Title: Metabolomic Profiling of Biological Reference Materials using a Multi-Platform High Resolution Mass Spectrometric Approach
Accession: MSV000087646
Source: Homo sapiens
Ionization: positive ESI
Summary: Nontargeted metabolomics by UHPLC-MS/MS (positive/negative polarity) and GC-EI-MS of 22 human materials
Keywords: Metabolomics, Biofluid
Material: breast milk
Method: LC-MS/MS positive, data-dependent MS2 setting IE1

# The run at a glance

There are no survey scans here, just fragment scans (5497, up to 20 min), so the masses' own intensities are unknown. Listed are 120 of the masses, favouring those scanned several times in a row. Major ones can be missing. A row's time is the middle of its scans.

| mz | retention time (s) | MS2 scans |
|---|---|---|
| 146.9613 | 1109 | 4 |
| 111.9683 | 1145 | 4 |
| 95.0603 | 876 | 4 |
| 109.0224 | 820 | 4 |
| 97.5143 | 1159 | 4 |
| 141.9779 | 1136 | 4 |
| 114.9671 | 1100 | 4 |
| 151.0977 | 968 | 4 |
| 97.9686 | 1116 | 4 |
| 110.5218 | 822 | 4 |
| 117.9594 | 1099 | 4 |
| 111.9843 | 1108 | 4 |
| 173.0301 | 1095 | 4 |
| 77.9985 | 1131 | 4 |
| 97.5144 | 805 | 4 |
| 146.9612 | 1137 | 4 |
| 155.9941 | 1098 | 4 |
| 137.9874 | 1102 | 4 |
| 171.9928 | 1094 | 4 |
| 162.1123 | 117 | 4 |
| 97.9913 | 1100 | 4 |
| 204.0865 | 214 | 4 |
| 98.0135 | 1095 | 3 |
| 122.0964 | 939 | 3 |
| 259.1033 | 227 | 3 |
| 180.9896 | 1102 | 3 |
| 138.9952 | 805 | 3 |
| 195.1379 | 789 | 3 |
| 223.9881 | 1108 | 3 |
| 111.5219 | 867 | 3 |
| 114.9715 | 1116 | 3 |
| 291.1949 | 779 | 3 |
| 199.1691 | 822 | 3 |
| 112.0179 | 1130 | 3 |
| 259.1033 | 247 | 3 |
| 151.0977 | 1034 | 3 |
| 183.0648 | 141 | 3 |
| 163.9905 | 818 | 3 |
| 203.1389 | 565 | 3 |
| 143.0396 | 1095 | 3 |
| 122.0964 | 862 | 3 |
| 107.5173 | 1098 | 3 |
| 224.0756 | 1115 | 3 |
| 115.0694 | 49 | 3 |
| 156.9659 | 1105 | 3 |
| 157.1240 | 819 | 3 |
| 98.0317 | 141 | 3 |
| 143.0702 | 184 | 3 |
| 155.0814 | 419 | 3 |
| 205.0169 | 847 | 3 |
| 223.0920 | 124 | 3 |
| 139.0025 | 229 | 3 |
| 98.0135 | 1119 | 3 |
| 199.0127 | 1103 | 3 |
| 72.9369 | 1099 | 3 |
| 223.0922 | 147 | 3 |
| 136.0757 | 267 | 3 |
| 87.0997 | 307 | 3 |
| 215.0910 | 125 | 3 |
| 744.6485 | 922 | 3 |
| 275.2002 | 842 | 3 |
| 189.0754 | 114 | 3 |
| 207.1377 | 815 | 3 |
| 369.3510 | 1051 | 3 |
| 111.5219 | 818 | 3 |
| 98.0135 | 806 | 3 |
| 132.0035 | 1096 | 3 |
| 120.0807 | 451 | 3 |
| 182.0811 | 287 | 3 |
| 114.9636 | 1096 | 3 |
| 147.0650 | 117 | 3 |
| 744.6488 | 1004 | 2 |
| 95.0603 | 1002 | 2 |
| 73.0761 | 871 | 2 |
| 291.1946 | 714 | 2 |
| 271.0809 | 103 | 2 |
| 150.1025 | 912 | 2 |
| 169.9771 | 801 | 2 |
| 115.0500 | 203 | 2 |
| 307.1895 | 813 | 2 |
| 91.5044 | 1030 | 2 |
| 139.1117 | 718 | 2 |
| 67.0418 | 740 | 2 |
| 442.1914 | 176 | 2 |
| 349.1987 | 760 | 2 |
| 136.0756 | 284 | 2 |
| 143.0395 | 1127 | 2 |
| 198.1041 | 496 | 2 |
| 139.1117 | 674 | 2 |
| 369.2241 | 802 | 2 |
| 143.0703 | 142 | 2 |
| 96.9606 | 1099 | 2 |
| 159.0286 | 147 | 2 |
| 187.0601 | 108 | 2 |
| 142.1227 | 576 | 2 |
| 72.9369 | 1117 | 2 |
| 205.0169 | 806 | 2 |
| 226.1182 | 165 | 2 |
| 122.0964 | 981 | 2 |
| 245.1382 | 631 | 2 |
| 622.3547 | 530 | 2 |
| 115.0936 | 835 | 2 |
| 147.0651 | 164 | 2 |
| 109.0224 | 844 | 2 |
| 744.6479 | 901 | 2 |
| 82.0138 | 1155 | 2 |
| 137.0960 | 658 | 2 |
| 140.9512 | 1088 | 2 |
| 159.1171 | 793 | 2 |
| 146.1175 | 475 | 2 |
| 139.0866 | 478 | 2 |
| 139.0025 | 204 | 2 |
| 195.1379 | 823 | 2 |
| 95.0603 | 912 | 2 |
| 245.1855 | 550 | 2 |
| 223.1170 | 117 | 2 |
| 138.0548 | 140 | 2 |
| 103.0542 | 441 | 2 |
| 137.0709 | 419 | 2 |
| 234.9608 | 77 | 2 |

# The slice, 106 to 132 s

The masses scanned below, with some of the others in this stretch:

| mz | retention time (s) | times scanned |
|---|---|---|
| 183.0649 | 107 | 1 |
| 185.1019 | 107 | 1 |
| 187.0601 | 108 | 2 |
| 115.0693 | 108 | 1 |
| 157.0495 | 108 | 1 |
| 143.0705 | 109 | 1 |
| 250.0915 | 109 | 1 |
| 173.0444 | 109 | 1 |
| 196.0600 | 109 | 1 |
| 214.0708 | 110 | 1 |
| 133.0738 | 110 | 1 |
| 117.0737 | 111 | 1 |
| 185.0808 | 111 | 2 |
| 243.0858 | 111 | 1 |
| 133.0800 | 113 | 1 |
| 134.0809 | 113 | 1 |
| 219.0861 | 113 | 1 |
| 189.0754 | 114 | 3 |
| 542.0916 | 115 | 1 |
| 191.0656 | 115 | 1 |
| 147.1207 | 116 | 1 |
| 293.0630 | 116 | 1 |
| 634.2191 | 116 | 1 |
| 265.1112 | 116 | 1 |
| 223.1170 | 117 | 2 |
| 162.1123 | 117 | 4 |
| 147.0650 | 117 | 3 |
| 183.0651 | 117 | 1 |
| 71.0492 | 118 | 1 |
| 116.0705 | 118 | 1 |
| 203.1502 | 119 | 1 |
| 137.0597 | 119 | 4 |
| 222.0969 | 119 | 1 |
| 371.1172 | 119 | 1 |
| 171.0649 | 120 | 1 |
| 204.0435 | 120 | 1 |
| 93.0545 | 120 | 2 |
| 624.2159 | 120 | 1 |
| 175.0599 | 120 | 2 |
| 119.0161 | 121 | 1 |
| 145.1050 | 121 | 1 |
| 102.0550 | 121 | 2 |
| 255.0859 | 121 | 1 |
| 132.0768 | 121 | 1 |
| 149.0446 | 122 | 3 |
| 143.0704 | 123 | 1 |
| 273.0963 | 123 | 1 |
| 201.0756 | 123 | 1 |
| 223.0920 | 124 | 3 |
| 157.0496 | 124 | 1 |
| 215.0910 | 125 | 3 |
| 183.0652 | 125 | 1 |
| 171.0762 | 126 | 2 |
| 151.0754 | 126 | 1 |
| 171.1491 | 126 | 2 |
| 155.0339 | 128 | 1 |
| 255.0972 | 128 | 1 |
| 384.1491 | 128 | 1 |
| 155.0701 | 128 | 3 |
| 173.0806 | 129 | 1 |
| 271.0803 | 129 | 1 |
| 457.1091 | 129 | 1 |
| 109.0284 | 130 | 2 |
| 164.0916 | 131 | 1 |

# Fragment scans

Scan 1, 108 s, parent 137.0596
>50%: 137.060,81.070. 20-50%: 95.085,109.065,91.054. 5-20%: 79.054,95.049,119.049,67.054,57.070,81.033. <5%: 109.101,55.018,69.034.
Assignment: Ion C8H9O2+, likely [M+H]+ of C8H8O2; structure open.
Peak formulas, by exact mass: 55.018 = C3H3O+ (C5H6O lost); 67.054 = C5H7+ (C3H2O2 lost); 69.034 = C4H5O+ (C4H4O lost); 79.054 = C6H7+ (C2H2O2 lost); 81.033 = C5H5O+ (C3H4O lost); 81.070 = C6H9+ (C2O2 lost); 91.054 = C7H7+ (CH2O2 lost); 95.049 = C6H7O+ (C2H2O lost); 109.065 = C7H9O+ (CO lost); 119.049 = C8H7O+ (H2O lost); 137.060 = precursor

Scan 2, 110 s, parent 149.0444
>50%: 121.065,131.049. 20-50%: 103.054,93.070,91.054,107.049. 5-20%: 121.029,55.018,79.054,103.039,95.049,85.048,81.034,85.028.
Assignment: Tentative composition C5H9O5+. Possibly formed in the source.

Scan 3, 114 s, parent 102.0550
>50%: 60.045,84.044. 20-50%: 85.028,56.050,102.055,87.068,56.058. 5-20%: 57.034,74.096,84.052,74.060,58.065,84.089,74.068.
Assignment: Ion formula C4H8NO2+; adduct and structure open. Possibly formed in the source.
Peak formulas, by exact mass: 56.050 = C3H6N+ (CH2O2 lost); 57.034 = C3H5O+ (CH3NO lost); 58.065 = C3H8N+ (CO2 lost); 60.045 = C2H6NO+ (C2H2O lost); 74.060 = C3H8NO+ (CO lost); 84.044 = C4H6NO+ (H2O lost); 85.028 = C4H5O2+ (NH3 lost); 102.055 = precursor

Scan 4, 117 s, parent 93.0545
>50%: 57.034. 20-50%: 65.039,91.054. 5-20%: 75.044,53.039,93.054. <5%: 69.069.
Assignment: Tentatively Glycerol, OCC(O)CO (C3H8O3, [M+H]+). Class: Organooxygen compounds.
Ranked candidates for C3H8O3 [M+H]+: Glycerol, OCC(O)CO, p=0.63; propane-1,1,2-triol, CC(O)C(O)O, p=0.07; propane-1,2,2-triol, CC(O)(O)CO, p=0.04; none of these, p=0.26
Peak formulas, by exact mass: 57.034 = C3H5O+ (2 H2O lost); 75.044 = C3H7O2+ (H2O lost); 93.054 = precursor

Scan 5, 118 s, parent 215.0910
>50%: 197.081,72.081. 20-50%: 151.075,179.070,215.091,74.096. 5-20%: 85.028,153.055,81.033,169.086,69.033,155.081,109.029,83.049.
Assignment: Ion C10H15O5+, likely [M+H]+ of C10H14O5; structure open.
Peak formulas, by exact mass: 69.033 = C4H5O+ (C6H10O4 lost); 81.033 = C5H5O+ (C5H10O4 lost); 83.049 = C5H7O+ (C5H8O4 lost); 85.028 = C4H5O2+ (C6H10O3 lost); 109.029 = C6H5O2+ (C4H10O3 lost); 151.075 = C9H11O2+ (CH2O2 + H2O lost); 153.055 = C8H9O3+ (C2H6O2 lost); 169.086 = C9H13O3+ (CH2O2 lost); 179.070 = C10H11O3+ (2 H2O lost); 197.081 = C10H13O4+ (H2O lost); 215.091 = precursor

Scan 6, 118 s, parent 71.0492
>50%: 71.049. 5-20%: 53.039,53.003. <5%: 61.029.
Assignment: Tentative composition C4H7O+.
Ranked candidates for C4H8O2 [M+H-H2O]+: Ethyl acetate, CCOC(C)=O, p=0.18; butyrate, CCCC(=O)O, p=0.05; 4-Hydroxy-2-butanone, CC(=O)CCO, p=0.04; isobutanoate, CC(C)C(=O)O, p=0.03; none of these, p=0.70
Peak formulas, by exact mass: 53.039 = C4H5+ (H2O lost); 71.049 = precursor

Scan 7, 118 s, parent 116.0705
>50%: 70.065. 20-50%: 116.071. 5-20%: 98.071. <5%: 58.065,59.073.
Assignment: Ion formula C5H10NO2+; adduct and structure open. Possibly formed in the source.
Peak formulas, by exact mass: 58.065 = C3H8N+ (C2H2O2 lost); 70.065 = C4H8N+ (CH2O2 lost); 116.071 = precursor

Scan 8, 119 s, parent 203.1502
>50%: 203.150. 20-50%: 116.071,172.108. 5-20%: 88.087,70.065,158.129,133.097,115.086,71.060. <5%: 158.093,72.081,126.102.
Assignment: Symmetric dimethylarginine, C8H18N4O2, [M+H]+, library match (level 2). SMILES CN=C(NC)NCCCC(N)C(=O)O The isomer N,N-dimethylarginine (CN(C)C(N)=NCCCC(N)C(=O)O) fits about as well. Class: Organic acids and derivatives > Carboxylic acids and derivatives.
Peak formulas, by exact mass: 70.065 = C4H8N+ (C4H11N3O2 lost); 71.060 = C3H7N2+ (C5H12N2O2 lost); 72.081 = C4H10N+ (C4H9N3O2 lost); 88.087 = C3H10N3+ (C5H9NO2 lost); 115.086 = C5H11N2O+ (C3H8N2O lost); 116.071 = C5H10NO2+ (C3H9N3 lost); 126.102 = C6H12N3+ (C2H7NO2 lost); 133.097 = C5H13N2O2+ (C3H6N2 lost); 158.129 = C7H16N3O+ (CH3NO lost); 172.108 = C7H14N3O2+ (CH5N lost); 203.150 = precursor

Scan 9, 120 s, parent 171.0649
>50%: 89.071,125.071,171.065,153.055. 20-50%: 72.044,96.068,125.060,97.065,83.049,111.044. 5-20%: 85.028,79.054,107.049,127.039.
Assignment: Ion formula C8H11O4+; adduct and structure open.

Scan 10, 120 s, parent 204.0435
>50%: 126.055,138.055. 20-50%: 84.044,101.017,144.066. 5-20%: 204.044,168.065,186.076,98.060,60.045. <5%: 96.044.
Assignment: Ion C6H10N3O3S+, likely [M+H]+ of C6H9N3O3S; structure open. Class: Carboxylic acids and derivatives. This scan alone may not settle the call.
Ranked candidates for C6H9N3O3S [M+H]+: NC1=NC(C(=O)NCC(=O)O)CS1 (in silico), p=0.13; none of these, p=0.87
Peak formulas, by exact mass: 60.045 = C2H6NO+ (C4H4N2O2S lost); 84.044 = C4H6NO+ (C2H4N2O2S lost); 96.044 = C5H6NO+ (CH4N2O2S lost); 98.060 = C5H8NO+ (CH2N2O2S lost); 101.017 = C3H5N2S+ (C3H5NO3 lost); 126.055 = C6H8NO2+ (H2N2OS lost); 144.066 = C6H10NO3+ (N2S lost); 204.044 = precursor

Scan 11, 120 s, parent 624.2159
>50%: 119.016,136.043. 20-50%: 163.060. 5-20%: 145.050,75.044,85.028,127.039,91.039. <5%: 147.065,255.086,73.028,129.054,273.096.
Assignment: Low-mass fragments fit 163.060 C6H11O5+, 145.050 C6H9O4+, 127.039 C6H7O3+, 91.039 C3H7O3+, 85.028 C4H5O2+, 75.044 C3H7O2+.

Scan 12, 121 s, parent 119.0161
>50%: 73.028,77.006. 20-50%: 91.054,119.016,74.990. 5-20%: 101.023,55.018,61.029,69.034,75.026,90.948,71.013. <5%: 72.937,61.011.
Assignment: Tentative composition C4H7O2S+. Another ion of the same compound would help confirm this.
Peak formulas, by exact mass: 55.018 = C3H3O+ (CH4OS lost); 61.029 = C2H5O2+ (C2H2S lost); 69.034 = C4H5O+ (H2OS lost); 71.013 = C3H3O2+ (CH4S lost); 73.028 = C3H5O2+ (CH2S lost); 74.990 = C2H3OS+ (C2H4O lost); 75.026 = C3H7S+ (CO2 lost); 77.006 = C2H5OS+ (C2H2O lost); 119.016 = precursor

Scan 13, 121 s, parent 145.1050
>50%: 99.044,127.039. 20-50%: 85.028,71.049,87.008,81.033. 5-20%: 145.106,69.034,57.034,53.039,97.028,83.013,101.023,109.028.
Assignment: No confident match or formula.

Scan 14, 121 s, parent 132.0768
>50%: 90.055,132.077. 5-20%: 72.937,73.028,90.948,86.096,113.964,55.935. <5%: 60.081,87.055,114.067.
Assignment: Tentatively Creatine, CN(CC(=O)O)C(=N)N (C4H9N3O2, [M+H]+). Class: Carboxylic acids and derivatives.
Ranked candidates for C4H9N3O2 [M+H]+: Creatine, CN(CC(=O)O)C(=N)N, p=0.62; 2-carbamimidamidopropanoic acid, CC(NC(=N)N)C(=O)O, p=0.05; none of these, p=0.33
Peak formulas, by exact mass: 60.081 = C3H10N+ (CN2O2 lost); 73.028 = C3H5O2+ (CH5N3 lost); 87.055 = C3H7N2O+ (CH3NO lost); 90.055 = C3H8NO2+ (CH2N2 lost); 132.077 = precursor

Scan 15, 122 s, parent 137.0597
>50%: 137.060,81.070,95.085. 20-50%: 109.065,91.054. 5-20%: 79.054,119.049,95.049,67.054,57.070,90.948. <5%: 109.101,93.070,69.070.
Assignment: Ion formula C8H9O2+; adduct and structure open.
Peak formulas, by exact mass: 67.054 = C5H7+ (C3H2O2 lost); 79.054 = C6H7+ (C2H2O2 lost); 81.070 = C6H9+ (C2O2 lost); 91.054 = C7H7+ (CH2O2 lost); 93.070 = C7H9+ (CO2 lost); 95.049 = C6H7O+ (C2H2O lost); 109.065 = C7H9O+ (CO lost); 119.049 = C8H7O+ (H2O lost); 137.060 = precursor

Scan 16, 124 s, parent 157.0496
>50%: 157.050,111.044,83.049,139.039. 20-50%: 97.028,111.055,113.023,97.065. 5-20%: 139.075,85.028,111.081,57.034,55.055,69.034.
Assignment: Ion formula C7H9O4+; adduct and structure open.
Peak formulas, by exact mass: 55.055 = C4H7+ (C3H2O4 lost); 57.034 = C3H5O+ (C4H4O3 lost); 69.034 = C4H5O+ (C3H4O3 lost); 83.049 = C5H7O+ (C2H2O3 lost); 85.028 = C4H5O2+ (C3H4O2 lost); 97.028 = C5H5O2+ (C2H4O2 lost); 111.044 = C6H7O2+ (CH2O2 lost); 113.023 = C5H5O3+ (C2H4O lost); 139.039 = C7H7O3+ (H2O lost); 157.050 = precursor

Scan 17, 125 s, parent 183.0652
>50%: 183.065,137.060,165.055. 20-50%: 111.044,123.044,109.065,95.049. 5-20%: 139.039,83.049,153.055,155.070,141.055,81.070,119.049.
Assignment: Ion formula C9H11O4+; adduct and structure open.
Peak formulas, by exact mass: 81.070 = C6H9+ (C3H2O4 lost); 83.049 = C5H7O+ (C4H4O3 lost); 95.049 = C6H7O+ (C3H4O3 lost); 109.065 = C7H9O+ (C2H2O3 lost); 111.044 = C6H7O2+ (C3H4O2 lost); 119.049 = C8H7O+ (CH2O2 + H2O lost); 123.044 = C7H7O2+ (C2H4O2 lost); 137.060 = C8H9O2+ (CH2O2 lost); 139.039 = C7H7O3+ (C2H4O lost); 141.055 = C7H9O3+ (C2H2O lost); 153.055 = C8H9O3+ (CH2O lost); 155.070 = C8H11O3+ (CO lost); 165.055 = C9H9O3+ (H2O lost); 183.065 = precursor

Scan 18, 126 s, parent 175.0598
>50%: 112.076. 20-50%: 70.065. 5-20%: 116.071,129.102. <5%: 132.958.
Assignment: Low-mass fragments fit 112.076 C6H10NO+, 70.065 C4H8N+.

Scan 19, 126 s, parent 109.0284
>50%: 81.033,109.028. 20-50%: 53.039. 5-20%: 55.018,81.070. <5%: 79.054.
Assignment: Ion formula C6H5O2+; adduct and structure open.
Peak formulas, by exact mass: 53.039 = C4H5+ (C2O2 lost); 55.018 = C3H3O+ (C3H2O lost); 81.033 = C5H5O+ (CO lost); 109.028 = precursor

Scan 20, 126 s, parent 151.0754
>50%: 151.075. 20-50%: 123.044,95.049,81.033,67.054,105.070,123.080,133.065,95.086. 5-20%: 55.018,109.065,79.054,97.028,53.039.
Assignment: Ion formula C9H11O2+; adduct and structure open.
Peak formulas, by exact mass: 53.039 = C4H5+ (C5H6O2 lost); 55.018 = C3H3O+ (C6H8O lost); 67.054 = C5H7+ (C4H4O2 lost); 79.054 = C6H7+ (C3H4O2 lost); 81.033 = C5H5O+ (C4H6O lost); 95.049 = C6H7O+ (C3H4O lost); 95.086 = C7H11+ (C2O2 lost); 97.028 = C5H5O2+ (C4H6 lost); 105.070 = C8H9+ (CH2O2 lost); 109.065 = C7H9O+ (C2H2O lost); 123.044 = C7H7O2+ (C2H4 lost); 123.080 = C8H11O+ (CO lost); 133.065 = C9H9O+ (H2O lost); 151.075 = precursor

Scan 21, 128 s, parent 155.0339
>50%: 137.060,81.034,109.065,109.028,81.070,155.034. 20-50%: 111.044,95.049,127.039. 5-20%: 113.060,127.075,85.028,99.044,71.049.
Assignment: Ion formula C7H7O4+; adduct and structure open.
Peak formulas, by exact mass: 71.049 = C4H7O+ (C3O3 lost); 81.034 = C5H5O+ (C2H2O3 lost); 85.028 = C4H5O2+ (C3H2O2 lost); 99.044 = C5H7O2+ (C2O2 lost); 109.028 = C6H5O2+ (CH2O2 lost); 111.044 = C6H7O2+ (CO2 lost); 127.039 = C6H7O3+ (CO lost); 155.034 = precursor

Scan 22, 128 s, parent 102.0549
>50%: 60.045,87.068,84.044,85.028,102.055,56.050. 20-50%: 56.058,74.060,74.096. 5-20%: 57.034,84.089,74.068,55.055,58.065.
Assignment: Ion formula C4H8NO2+; adduct and structure open.
Peak formulas, by exact mass: 56.050 = C3H6N+ (CH2O2 lost); 57.034 = C3H5O+ (CH3NO lost); 58.065 = C3H8N+ (CO2 lost); 60.045 = C2H6NO+ (C2H2O lost); 74.060 = C3H8NO+ (CO lost); 84.044 = C4H6NO+ (H2O lost); 85.028 = C4H5O2+ (NH3 lost); 102.055 = precursor

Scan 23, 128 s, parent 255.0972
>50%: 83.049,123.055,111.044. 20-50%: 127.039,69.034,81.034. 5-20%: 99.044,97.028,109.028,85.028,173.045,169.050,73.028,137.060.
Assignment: [M]+ of C11H15N2O5; a weak lead is Nicotinamide riboside, NC(=O)c1ccc[n+](C2OC(CO)C(O)C2O)c1 or something close to it.
Ranked candidates for C11H15N2O5 [M]+: Nicotinamide riboside, NC(=O)c1ccc[n+](C2OC(CO)C(O)C2O)c1, p=0.26; none of these, p=0.74
Peak formulas, by exact mass: 69.034 = C4H5O+ (C7H10N2O4 lost); 73.028 = C3H5O2+ (C8H10N2O3 lost); 81.034 = C5H5O+ (C6H10N2O4 lost); 83.049 = C5H7O+ (C6H8N2O4 lost); 85.028 = C4H5O2+ (C7H10N2O3 lost); 97.028 = C5H5O2+ (C6H10N2O3 lost); 99.044 = C5H7O2+ (C6H8N2O3 lost); 109.028 = C6H5O2+ (C5H10N2O3 lost); 111.044 = C6H7O2+ (C5H8N2O3 lost); 123.055 = C6H7N2O+ (C5H8O4 lost); 127.039 = C6H7O3+ (C5H8N2O2 lost); 137.060 = C8H9O2+ (C3H6N2O3 lost); 169.050 = C8H9O4+ (C3H6N2O lost); 173.045 = C7H9O5+ (C4H6N2 lost)

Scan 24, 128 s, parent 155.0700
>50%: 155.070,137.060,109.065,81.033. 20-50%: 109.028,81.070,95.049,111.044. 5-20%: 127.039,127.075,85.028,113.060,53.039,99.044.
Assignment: Ion formula C8H11O3+; adduct and structure open.
Peak formulas, by exact mass: 53.039 = C4H5+ (C4H6O3 lost); 81.033 = C5H5O+ (C3H6O2 lost); 81.070 = C6H9+ (C2H2O3 lost); 85.028 = C4H5O2+ (C4H6O lost); 95.049 = C6H7O+ (C2H4O2 lost); 99.044 = C5H7O2+ (C3H4O lost); 109.028 = C6H5O2+ (C2H6O lost); 109.065 = C7H9O+ (CH2O2 lost); 111.044 = C6H7O2+ (C2H4O lost); 113.060 = C6H9O2+ (C2H2O lost); 127.039 = C6H7O3+ (C2H4 lost); 127.075 = C7H11O2+ (CO lost); 137.060 = C8H9O2+ (H2O lost); 155.070 = precursor

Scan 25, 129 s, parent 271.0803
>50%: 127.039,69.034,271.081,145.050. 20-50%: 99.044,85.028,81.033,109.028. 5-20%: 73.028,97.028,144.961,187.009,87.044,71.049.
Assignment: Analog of 4,6-O-Benzylidene-D-glucopyranose (OC1OC2COC(c3ccccc3)OC2C(O)C1O); mass difference +1.9793, +O -CH2. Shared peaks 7, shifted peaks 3. Formula C12H14O7, [M+H]+. The link is tentative.
Peak formulas, by exact mass: 69.034 = C4H5O+; 81.033 = C5H5O+ (C7H10O6 lost); 85.028 = C4H5O2+ (C8H10O5 lost); 97.028 = C5H5O2+ (C7H10O5 lost); 99.044 = C5H7O2+ (C7H8O5 lost); 109.028 = C6H5O2+ (C6H10O5 lost); 127.039 = C6H7O3+ (C6H8O4 lost); 145.050 = C6H9O4+ (C6H6O3 lost); 271.081 = precursor

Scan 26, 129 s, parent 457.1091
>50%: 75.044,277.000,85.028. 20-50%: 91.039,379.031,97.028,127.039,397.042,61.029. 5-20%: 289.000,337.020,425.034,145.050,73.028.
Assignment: Tentative composition C18H21N2O12+.
Peak formulas, by exact mass: 61.029 = C2H5O2+; 73.028 = C3H5O2+; 75.044 = C3H7O2+; 85.028 = C4H5O2+; 91.039 = C3H7O3+; 97.028 = C5H5O2+; 127.039 = C6H7O3+; 145.050 = C6H9O4+; 397.042 = C16H13O12+ (C2H8N2 lost)

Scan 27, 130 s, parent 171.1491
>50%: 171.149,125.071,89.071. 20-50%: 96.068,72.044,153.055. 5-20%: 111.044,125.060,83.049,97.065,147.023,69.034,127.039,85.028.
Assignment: Ion C9H19N2O+, likely [M+H]+ of C9H18N2O; structure open.
Ranked candidates for C9H18N2O [M+H]+: 3-Cyclohexyl-1,1-dimethylurea, CN(C)C(=O)NC1CCCCC1, p=0.18; none of these, p=0.82
Peak formulas, by exact mass: 69.034 = C4H5O+ (C5H14N2 lost); 72.044 = C3H6NO+ (C6H13N lost); 83.049 = C5H7O+ (C4H12N2 lost); 89.071 = C3H9N2O+ (C6H10 lost); 97.065 = C6H9O+ (C3H10N2 lost); 171.149 = precursor

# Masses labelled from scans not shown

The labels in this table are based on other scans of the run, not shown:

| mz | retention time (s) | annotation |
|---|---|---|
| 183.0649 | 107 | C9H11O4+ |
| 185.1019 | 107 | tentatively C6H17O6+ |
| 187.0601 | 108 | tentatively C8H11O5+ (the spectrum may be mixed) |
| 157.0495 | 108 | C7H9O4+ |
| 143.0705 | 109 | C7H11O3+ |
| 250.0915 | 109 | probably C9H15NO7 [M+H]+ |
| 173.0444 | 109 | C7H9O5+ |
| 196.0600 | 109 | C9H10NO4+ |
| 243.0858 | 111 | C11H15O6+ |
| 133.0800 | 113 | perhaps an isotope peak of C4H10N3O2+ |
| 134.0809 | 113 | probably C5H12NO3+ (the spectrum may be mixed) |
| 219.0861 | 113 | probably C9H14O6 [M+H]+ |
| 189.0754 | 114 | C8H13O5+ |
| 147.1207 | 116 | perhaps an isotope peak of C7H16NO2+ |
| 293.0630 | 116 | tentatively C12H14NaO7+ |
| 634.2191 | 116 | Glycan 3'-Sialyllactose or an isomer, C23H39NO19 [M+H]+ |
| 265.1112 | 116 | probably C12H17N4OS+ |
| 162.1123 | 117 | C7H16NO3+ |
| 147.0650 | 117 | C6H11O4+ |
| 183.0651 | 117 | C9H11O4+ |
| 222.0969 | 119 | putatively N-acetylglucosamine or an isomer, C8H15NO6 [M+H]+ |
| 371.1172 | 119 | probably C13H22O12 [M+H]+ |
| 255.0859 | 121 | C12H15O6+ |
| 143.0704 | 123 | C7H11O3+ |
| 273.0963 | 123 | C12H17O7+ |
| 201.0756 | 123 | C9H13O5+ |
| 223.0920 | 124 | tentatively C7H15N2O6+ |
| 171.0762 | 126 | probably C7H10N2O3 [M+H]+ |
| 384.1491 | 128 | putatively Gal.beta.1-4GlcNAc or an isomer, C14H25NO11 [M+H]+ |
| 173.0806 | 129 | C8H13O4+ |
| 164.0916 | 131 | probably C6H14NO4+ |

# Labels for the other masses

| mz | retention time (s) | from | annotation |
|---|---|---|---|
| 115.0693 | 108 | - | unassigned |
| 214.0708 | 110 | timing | probably [M+H-2H2O]+ of the molecule that gives 250.0915 (C9H15NO7) |
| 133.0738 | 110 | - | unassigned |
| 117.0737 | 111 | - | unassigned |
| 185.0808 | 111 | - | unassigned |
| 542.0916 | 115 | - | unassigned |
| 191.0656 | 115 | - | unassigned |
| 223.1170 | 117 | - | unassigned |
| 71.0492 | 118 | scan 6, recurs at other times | tentatively C4H7O+ (perhaps background, or a peak's tail) |
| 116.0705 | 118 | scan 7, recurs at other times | C5H10NO2+ (perhaps background, or a peak's tail) |
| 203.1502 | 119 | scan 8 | putatively Symmetric dimethylarginine or an isomer, C8H18N4O2 [M+H]+ |
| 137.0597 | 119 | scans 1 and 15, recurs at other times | probably C8H8O2 [M+H]+ (perhaps background, or a peak's tail) |
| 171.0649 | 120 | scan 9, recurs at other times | probably C8H11O4+ (perhaps background, or a peak's tail) |
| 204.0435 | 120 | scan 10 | probably C6H9N3O3S [M+H]+ |
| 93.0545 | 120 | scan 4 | tentatively Glycerol, C3H8O3 [M+H]+ |
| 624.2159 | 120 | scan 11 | unassigned |
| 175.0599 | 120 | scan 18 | unassigned |
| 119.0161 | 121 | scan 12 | tentatively C4H7O2S+ |
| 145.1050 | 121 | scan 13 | unassigned |
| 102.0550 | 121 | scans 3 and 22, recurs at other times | C4H8NO2+ (perhaps background, or a peak's tail) |
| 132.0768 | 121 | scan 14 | tentatively Creatine, C4H9N3O2 [M+H]+ |
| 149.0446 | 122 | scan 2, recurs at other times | tentatively C5H9O5+ (perhaps background, or a peak's tail) |
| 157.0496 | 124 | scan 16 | C7H9O4+ |
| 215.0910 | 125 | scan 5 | probably C10H14O5 [M+H]+ |
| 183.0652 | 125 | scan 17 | C9H11O4+ |
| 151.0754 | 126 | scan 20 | C9H11O2+ |
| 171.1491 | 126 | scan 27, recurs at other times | probably C9H18N2O [M+H]+ (perhaps background, or a peak's tail) |
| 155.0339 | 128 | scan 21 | C7H7O4+ |
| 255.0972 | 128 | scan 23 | tentatively Nicotinamide riboside or an isomer, C11H15N2O5 [M]+ |
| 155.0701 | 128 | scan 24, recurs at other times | C8H11O3+ (perhaps background, or a peak's tail) |
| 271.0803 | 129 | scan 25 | probably C12H14O7 [M+H]+ |
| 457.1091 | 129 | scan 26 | tentatively C18H21N2O12+ |
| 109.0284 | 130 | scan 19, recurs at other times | C6H5O2+ (perhaps background, or a peak's tail) |

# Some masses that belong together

- At 109 s, 2 masses probably come from one molecule, C9H15NO7: 250.0915 [M+H]+ and 214.0708 [M+H-2H2O]+.